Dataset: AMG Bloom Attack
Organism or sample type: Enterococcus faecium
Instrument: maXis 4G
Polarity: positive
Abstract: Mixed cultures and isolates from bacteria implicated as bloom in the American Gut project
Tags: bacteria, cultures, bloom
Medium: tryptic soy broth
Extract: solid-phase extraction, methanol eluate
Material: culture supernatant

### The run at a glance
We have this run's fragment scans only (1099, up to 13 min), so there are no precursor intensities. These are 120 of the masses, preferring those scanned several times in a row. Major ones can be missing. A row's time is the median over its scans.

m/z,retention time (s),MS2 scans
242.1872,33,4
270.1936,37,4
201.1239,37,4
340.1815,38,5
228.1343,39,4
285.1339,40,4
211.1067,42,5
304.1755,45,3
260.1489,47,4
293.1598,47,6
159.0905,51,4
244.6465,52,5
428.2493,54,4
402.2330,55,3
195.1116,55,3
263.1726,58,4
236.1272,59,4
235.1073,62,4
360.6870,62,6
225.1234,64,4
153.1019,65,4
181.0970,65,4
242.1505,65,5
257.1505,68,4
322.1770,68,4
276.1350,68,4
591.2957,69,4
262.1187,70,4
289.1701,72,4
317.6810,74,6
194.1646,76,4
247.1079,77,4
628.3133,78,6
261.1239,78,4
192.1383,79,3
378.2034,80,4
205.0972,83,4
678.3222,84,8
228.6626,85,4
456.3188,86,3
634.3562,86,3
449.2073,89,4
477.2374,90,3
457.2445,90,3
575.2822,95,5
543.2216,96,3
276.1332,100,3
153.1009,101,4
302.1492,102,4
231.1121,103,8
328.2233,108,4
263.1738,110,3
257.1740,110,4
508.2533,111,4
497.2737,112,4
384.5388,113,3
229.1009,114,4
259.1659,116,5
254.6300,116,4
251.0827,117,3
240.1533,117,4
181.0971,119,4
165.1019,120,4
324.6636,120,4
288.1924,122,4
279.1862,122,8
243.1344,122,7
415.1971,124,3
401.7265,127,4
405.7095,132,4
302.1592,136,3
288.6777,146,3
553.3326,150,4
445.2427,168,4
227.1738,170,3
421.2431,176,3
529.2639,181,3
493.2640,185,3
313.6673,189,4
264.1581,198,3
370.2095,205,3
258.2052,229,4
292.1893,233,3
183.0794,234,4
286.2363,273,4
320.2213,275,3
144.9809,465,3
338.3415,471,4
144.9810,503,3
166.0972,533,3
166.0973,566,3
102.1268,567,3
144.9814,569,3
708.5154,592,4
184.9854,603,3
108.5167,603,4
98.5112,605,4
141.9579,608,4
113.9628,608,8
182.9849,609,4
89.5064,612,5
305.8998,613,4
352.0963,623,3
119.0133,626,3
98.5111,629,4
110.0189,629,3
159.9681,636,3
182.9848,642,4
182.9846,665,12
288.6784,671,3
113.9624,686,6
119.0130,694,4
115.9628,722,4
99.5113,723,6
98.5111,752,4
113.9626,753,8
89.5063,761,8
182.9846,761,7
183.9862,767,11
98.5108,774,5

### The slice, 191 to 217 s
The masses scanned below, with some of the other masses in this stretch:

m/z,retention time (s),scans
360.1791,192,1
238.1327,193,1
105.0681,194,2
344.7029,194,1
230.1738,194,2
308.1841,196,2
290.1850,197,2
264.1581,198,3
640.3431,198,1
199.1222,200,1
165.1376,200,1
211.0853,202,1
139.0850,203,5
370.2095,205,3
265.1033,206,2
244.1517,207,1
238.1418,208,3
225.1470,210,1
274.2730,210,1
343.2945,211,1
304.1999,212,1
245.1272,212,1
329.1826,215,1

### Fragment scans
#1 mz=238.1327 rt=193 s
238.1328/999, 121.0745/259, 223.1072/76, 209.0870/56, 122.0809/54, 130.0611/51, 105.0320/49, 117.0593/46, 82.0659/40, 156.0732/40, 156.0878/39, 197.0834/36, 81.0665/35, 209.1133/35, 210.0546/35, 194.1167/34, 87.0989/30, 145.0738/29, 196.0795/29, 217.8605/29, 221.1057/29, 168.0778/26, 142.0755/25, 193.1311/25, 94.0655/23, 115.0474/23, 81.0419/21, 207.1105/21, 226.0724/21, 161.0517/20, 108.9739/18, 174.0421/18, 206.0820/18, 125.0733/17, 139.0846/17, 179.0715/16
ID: Formula candidates: C15H16N3+, score 0.79. Top candidate: [M+H]+ of C15H15N3. Under C15H16N3+: assigned ions: 221.1057 C15H13N2+, 168.0778 C12H10N+, 145.0738 C9H9N2+, 121.0745 C7H9N2+, 94.0655 C6H8N+, 82.0659 C5H8N+. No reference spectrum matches.

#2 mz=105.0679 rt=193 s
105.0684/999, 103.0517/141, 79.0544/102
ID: The ion is C8H9+.

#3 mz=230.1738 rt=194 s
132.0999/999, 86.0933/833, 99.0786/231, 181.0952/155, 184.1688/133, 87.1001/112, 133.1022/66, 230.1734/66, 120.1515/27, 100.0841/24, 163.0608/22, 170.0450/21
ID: C12H24NO3+; most likely C12H23NO3 as [M+H]+. No structure assigned. This scan alone may not settle the call. Confidence 0.92.
Peak assignments: m/z 230.1734 C12H24NO3+ precursor; m/z 184.1688 C11H22NO+ loss of CH2O2; m/z 132.0999 C6H14NO2+ loss of C6H10O; m/z 99.0786 C6H11O+

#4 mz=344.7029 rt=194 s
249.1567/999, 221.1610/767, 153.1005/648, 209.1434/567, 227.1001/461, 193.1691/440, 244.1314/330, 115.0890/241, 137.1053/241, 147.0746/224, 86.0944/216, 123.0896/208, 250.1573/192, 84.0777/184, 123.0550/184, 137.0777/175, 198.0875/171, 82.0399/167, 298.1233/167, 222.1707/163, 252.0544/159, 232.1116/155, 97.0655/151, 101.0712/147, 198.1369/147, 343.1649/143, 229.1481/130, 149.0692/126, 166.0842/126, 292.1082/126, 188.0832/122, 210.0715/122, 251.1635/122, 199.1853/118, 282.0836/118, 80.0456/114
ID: Fragments with one fitting formula: 101.0712 C4H9N2O+, 86.0944 C5H12N+. Possible markers: 86.0944 (leucine or isoleucine immonium). Formula: undetermined. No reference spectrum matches.

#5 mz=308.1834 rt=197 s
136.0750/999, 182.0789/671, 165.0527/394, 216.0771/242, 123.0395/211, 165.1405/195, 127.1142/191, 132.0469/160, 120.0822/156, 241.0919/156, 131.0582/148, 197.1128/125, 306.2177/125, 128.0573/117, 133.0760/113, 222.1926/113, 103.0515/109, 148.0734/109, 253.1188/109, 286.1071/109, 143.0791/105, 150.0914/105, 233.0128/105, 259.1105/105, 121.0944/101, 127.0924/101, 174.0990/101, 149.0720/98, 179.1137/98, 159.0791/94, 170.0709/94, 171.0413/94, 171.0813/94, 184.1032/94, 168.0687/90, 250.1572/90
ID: [M+H]+ of C17H25NO4; a weak lead is Tyr-C8:0, CCCCCCCC(=O)NC(Cc1ccc(O)cc1)C(=O)O or something close to it.

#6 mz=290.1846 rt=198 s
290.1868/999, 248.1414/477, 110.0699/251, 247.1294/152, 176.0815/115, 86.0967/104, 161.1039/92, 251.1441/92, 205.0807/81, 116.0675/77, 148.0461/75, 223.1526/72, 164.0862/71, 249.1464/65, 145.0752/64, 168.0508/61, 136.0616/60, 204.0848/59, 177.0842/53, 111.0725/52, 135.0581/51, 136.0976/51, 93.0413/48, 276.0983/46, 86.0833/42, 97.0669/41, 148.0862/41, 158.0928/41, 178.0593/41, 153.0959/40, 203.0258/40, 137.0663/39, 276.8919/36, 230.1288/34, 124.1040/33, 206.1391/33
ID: Fragments with one fitting formula: 86.0967 C5H12N+. Possible markers: 86.0967 (leucine or isoleucine immonium). Formula: undetermined. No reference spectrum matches.

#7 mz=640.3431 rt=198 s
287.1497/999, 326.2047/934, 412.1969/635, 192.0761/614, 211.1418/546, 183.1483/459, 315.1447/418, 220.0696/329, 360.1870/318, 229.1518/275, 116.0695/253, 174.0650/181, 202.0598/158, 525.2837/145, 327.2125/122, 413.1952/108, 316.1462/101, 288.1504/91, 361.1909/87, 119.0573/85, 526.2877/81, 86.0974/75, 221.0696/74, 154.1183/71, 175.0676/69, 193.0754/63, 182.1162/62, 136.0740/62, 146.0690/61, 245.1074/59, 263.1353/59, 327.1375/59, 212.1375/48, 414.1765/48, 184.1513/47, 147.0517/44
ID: C32H46N7O7+; most likely C32H45N7O7 as [M+H]+. No structure assigned. Confidence 0.80.
Peak assignments: m/z 414.1765 C20H24N5O5+; m/z 412.1969 C21H26N5O4+; m/z 263.1353 C14H19N2O3+; m/z 245.1074 C5H17N4O7+; m/z 229.1518 C11H21N2O3+; m/z 221.0696 C14H9N2O+; m/z 220.0696 C10H10N3O3+; m/z 212.1375 C10H18N3O2+; m/z 211.1418 C11H19N2O2+; m/z 202.0598 C10H8N3O2+; m/z 193.0754 C13H9N2+; m/z 183.1483 C10H19N2O+; m/z 182.1162 C10H16NO2+; m/z 174.0650 C9H8N3O+; m/z 146.0690 C8H8N3+; m/z 136.0740 C8H10NO+; m/z 116.0695 C5H10NO2+

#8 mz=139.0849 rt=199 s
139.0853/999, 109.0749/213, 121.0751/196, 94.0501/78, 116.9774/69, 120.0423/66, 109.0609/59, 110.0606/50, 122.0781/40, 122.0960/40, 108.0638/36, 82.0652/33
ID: Fragments with one fitting formula: 82.0652 C5H8N+. Formula: undetermined. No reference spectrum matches.

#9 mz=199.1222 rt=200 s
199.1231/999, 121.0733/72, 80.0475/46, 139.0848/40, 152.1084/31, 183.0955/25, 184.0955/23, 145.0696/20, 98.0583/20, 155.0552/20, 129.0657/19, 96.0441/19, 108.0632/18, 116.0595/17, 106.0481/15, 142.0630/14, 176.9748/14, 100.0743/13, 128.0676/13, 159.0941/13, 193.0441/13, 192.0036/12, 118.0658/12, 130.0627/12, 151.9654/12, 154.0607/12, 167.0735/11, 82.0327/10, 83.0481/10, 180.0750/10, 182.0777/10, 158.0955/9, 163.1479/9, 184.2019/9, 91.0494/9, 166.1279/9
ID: Best ion formula, uncertain: C13H15N2+.

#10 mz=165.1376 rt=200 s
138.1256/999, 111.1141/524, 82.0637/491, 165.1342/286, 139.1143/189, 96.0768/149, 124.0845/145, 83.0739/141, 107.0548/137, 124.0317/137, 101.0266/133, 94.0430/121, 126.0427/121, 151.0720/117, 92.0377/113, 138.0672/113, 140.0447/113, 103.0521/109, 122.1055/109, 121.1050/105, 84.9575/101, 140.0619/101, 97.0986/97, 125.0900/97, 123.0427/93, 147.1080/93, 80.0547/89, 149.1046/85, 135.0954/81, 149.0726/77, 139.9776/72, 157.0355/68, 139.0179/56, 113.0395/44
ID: The ion is C10H17N2+. This scan alone may not settle the call.

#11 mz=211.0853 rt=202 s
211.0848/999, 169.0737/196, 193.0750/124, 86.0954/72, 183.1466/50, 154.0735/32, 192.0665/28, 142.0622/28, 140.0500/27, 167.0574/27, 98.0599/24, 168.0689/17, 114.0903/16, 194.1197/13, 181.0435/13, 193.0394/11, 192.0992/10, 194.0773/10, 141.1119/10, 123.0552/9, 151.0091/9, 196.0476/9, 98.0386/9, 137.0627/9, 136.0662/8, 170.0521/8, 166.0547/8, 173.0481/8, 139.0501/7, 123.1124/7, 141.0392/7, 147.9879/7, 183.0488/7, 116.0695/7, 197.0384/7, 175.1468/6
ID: C13H11N2O+; most likely C13H10N2O as [M+H]+. No structure assigned. This scan alone may not settle the call. Confidence 0.88.
Peak assignments: m/z 211.0848 C13H11N2O+ precursor; m/z 193.0750 C13H9N2+ loss of H2O; m/z 169.0737 C11H9N2+ loss of C2H2O; m/z 167.0574 C11H7N2+ loss of C2H4O; m/z 142.0622 C10H8N+ loss of C3H3NO; m/z 123.0552 C6H7N2O+ loss of C7H4
Possible structures for C13H10N2O [M+H]+ (probability): 1-acetyl beta carboline, CC(=O)c1nccc2c1[nH]c1ccccc12 0.38; not listed 0.62

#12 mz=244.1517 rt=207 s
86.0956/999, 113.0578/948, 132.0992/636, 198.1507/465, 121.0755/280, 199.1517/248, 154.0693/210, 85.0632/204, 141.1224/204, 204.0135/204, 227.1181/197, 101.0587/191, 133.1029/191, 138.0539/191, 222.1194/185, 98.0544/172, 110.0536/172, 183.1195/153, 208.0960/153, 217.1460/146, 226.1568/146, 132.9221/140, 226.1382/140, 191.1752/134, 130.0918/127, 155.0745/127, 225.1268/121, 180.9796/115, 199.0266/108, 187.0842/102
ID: The ion is C12H22NO4+. This scan alone may not settle the call.

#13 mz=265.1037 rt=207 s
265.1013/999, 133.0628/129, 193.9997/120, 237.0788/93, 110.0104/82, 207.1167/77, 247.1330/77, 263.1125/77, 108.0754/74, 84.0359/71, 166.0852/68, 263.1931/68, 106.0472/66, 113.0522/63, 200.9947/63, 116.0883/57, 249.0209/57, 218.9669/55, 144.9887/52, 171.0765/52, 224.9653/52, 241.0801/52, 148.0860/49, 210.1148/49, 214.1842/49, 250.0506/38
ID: Best ion formula, uncertain: C12H18NaO5+. Another ion of the same compound would help confirm this.

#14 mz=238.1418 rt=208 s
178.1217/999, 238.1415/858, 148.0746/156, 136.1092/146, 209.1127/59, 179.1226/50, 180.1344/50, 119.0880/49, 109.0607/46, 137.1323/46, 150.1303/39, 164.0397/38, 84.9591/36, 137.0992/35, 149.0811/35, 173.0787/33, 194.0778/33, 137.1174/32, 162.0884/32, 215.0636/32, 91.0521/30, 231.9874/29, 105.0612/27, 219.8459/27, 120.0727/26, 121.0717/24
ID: C13H20NO3+; most likely C13H19NO3 as [M+H]+. No structure assigned. Confidence 0.83.
Peak assignments: m/z 238.1415 C13H20NO3+ precursor; m/z 178.1217 C11H16NO+ loss of C2H4O2; m/z 148.0746 C9H10NO+ loss of C4H10O2; m/z 137.1323 C10H17+; m/z 136.1092 C9H14N+

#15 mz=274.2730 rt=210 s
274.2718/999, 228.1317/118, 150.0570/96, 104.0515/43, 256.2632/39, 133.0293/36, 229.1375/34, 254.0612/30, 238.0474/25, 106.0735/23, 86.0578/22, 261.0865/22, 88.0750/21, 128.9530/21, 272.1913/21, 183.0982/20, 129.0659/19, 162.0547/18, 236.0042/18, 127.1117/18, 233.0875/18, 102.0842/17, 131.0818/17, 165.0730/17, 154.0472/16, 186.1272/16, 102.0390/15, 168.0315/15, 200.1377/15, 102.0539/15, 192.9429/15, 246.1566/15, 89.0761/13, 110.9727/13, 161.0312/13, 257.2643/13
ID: Best ion formula, uncertain: C16H36NO2+. This scan alone may not settle the call.

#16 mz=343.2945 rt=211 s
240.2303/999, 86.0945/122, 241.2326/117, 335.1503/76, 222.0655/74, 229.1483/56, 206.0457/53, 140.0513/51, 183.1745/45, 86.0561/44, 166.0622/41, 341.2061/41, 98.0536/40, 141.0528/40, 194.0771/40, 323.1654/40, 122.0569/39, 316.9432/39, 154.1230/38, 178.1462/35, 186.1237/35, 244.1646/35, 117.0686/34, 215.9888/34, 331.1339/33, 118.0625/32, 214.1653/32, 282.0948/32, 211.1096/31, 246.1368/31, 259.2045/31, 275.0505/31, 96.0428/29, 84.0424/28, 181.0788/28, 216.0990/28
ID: Best ion formula, uncertain: C19H39N2O3+. Confidence 0.86.
Peak assignments: m/z 240.2303 C15H30NO+; m/z 141.0528 C7H9O3+; m/z 86.0945 C5H12N+

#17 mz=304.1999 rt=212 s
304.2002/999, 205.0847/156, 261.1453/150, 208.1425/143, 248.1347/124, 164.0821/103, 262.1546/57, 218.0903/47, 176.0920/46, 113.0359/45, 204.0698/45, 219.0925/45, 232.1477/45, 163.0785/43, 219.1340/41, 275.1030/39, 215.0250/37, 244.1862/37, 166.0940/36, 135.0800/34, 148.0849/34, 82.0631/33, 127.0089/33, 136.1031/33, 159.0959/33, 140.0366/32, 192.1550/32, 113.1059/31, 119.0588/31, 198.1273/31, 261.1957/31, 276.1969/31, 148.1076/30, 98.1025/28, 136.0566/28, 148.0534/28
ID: C17H26N3O2+; most likely C17H25N3O2 as [M+H]+. No structure assigned. This scan alone may not settle the call. Confidence 0.78.
Peak assignments: m/z 304.2002 C17H26N3O2+ precursor; m/z 262.1546 C14H20N3O2+ loss of C3H6; m/z 261.1957 C16H25N2O+ loss of HNCO; m/z 248.1347 C13H18N3O2+ loss of C4H8; m/z 218.0903 C11H12N3O2+ loss of C6H14; m/z 208.1425 C11H18N3O+ loss of C6H8O; m/z 198.1273 C14H16N+; m/z 166.0940 C8H12N3O+; m/z 148.1076 C5H14N3O2+; m/z 148.0849 C8H10N3+; m/z 135.0800 C9H11O+; m/z 119.0588 C7H7N2+; m/z 113.1059 C6H13N2+; m/z 113.0359 C9H5+; m/z 82.0631 C5H8N+

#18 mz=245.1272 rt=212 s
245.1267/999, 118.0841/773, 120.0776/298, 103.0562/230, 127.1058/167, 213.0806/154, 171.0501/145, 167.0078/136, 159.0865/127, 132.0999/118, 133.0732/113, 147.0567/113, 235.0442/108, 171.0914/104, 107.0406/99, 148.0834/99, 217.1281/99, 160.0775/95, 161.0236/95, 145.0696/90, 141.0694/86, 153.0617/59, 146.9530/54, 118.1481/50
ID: The ion is C14H17N2O2+. This scan alone may not settle the call.

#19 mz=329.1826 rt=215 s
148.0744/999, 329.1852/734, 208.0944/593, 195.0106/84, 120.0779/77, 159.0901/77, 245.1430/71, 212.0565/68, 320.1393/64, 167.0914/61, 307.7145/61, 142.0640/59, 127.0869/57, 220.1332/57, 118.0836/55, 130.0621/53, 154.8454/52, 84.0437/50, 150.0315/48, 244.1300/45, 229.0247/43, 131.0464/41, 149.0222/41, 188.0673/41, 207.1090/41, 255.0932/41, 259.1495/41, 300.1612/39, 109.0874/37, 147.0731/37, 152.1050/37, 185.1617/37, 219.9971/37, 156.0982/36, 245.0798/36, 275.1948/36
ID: C19H25N2O3+; most likely C19H24N2O3 as [M+H]+. No structure assigned. This scan alone may not settle the call. Confidence 0.73.
Peak assignments: m/z 329.1852 C19H25N2O3+ precursor; m/z 244.1300 C15H18NO2+ loss of C4H7NO; m/z 220.1332 C13H18NO2+; m/z 208.0944 C11H14NO3+; m/z 207.1090 C11H15N2O2+; m/z 188.0673 C11H10NO2+; m/z 159.0901 C10H11N2+; m/z 149.0222 C8H5O3+; m/z 148.0744 C9H10NO+; m/z 142.0640 C10H8N+; m/z 131.0464 C9H7O+; m/z 130.0621 C9H8N+; m/z 127.0869 C6H11N2O+; m/z 120.0779 C8H10N+; m/z 118.0836 C5H12NO2+; m/z 84.0437 C4H6NO+

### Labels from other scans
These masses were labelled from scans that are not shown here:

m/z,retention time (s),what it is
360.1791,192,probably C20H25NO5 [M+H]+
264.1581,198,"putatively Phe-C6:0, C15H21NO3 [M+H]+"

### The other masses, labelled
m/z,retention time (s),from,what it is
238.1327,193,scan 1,unknown
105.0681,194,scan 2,probably C8H9+
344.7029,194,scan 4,unknown
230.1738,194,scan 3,probably C12H23NO3 [M+H]+
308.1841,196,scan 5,"tentatively Tyr-C8:0 or an isomer, C17H25NO4 [M+H]+"
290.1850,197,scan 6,unknown
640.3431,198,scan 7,probably C32H45N7O7 [M+H]+
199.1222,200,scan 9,tentatively C13H15N2+
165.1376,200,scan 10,probably C10H17N2+
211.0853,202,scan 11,probably C13H10N2O [M+H]+
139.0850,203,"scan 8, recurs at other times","unknown (perhaps background, or a peak's tail)"
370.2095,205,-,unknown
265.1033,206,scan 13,tentatively C12H18NaO5+
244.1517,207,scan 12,probably C12H22NO4+
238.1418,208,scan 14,probably C13H19NO3 [M+H]+
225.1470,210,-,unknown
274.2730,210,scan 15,tentatively C16H36NO2+
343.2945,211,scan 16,tentatively C19H39N2O3+
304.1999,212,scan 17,probably C17H25N3O2 [M+H]+
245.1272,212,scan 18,probably C14H17N2O2+
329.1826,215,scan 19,probably C19H24N2O3 [M+H]+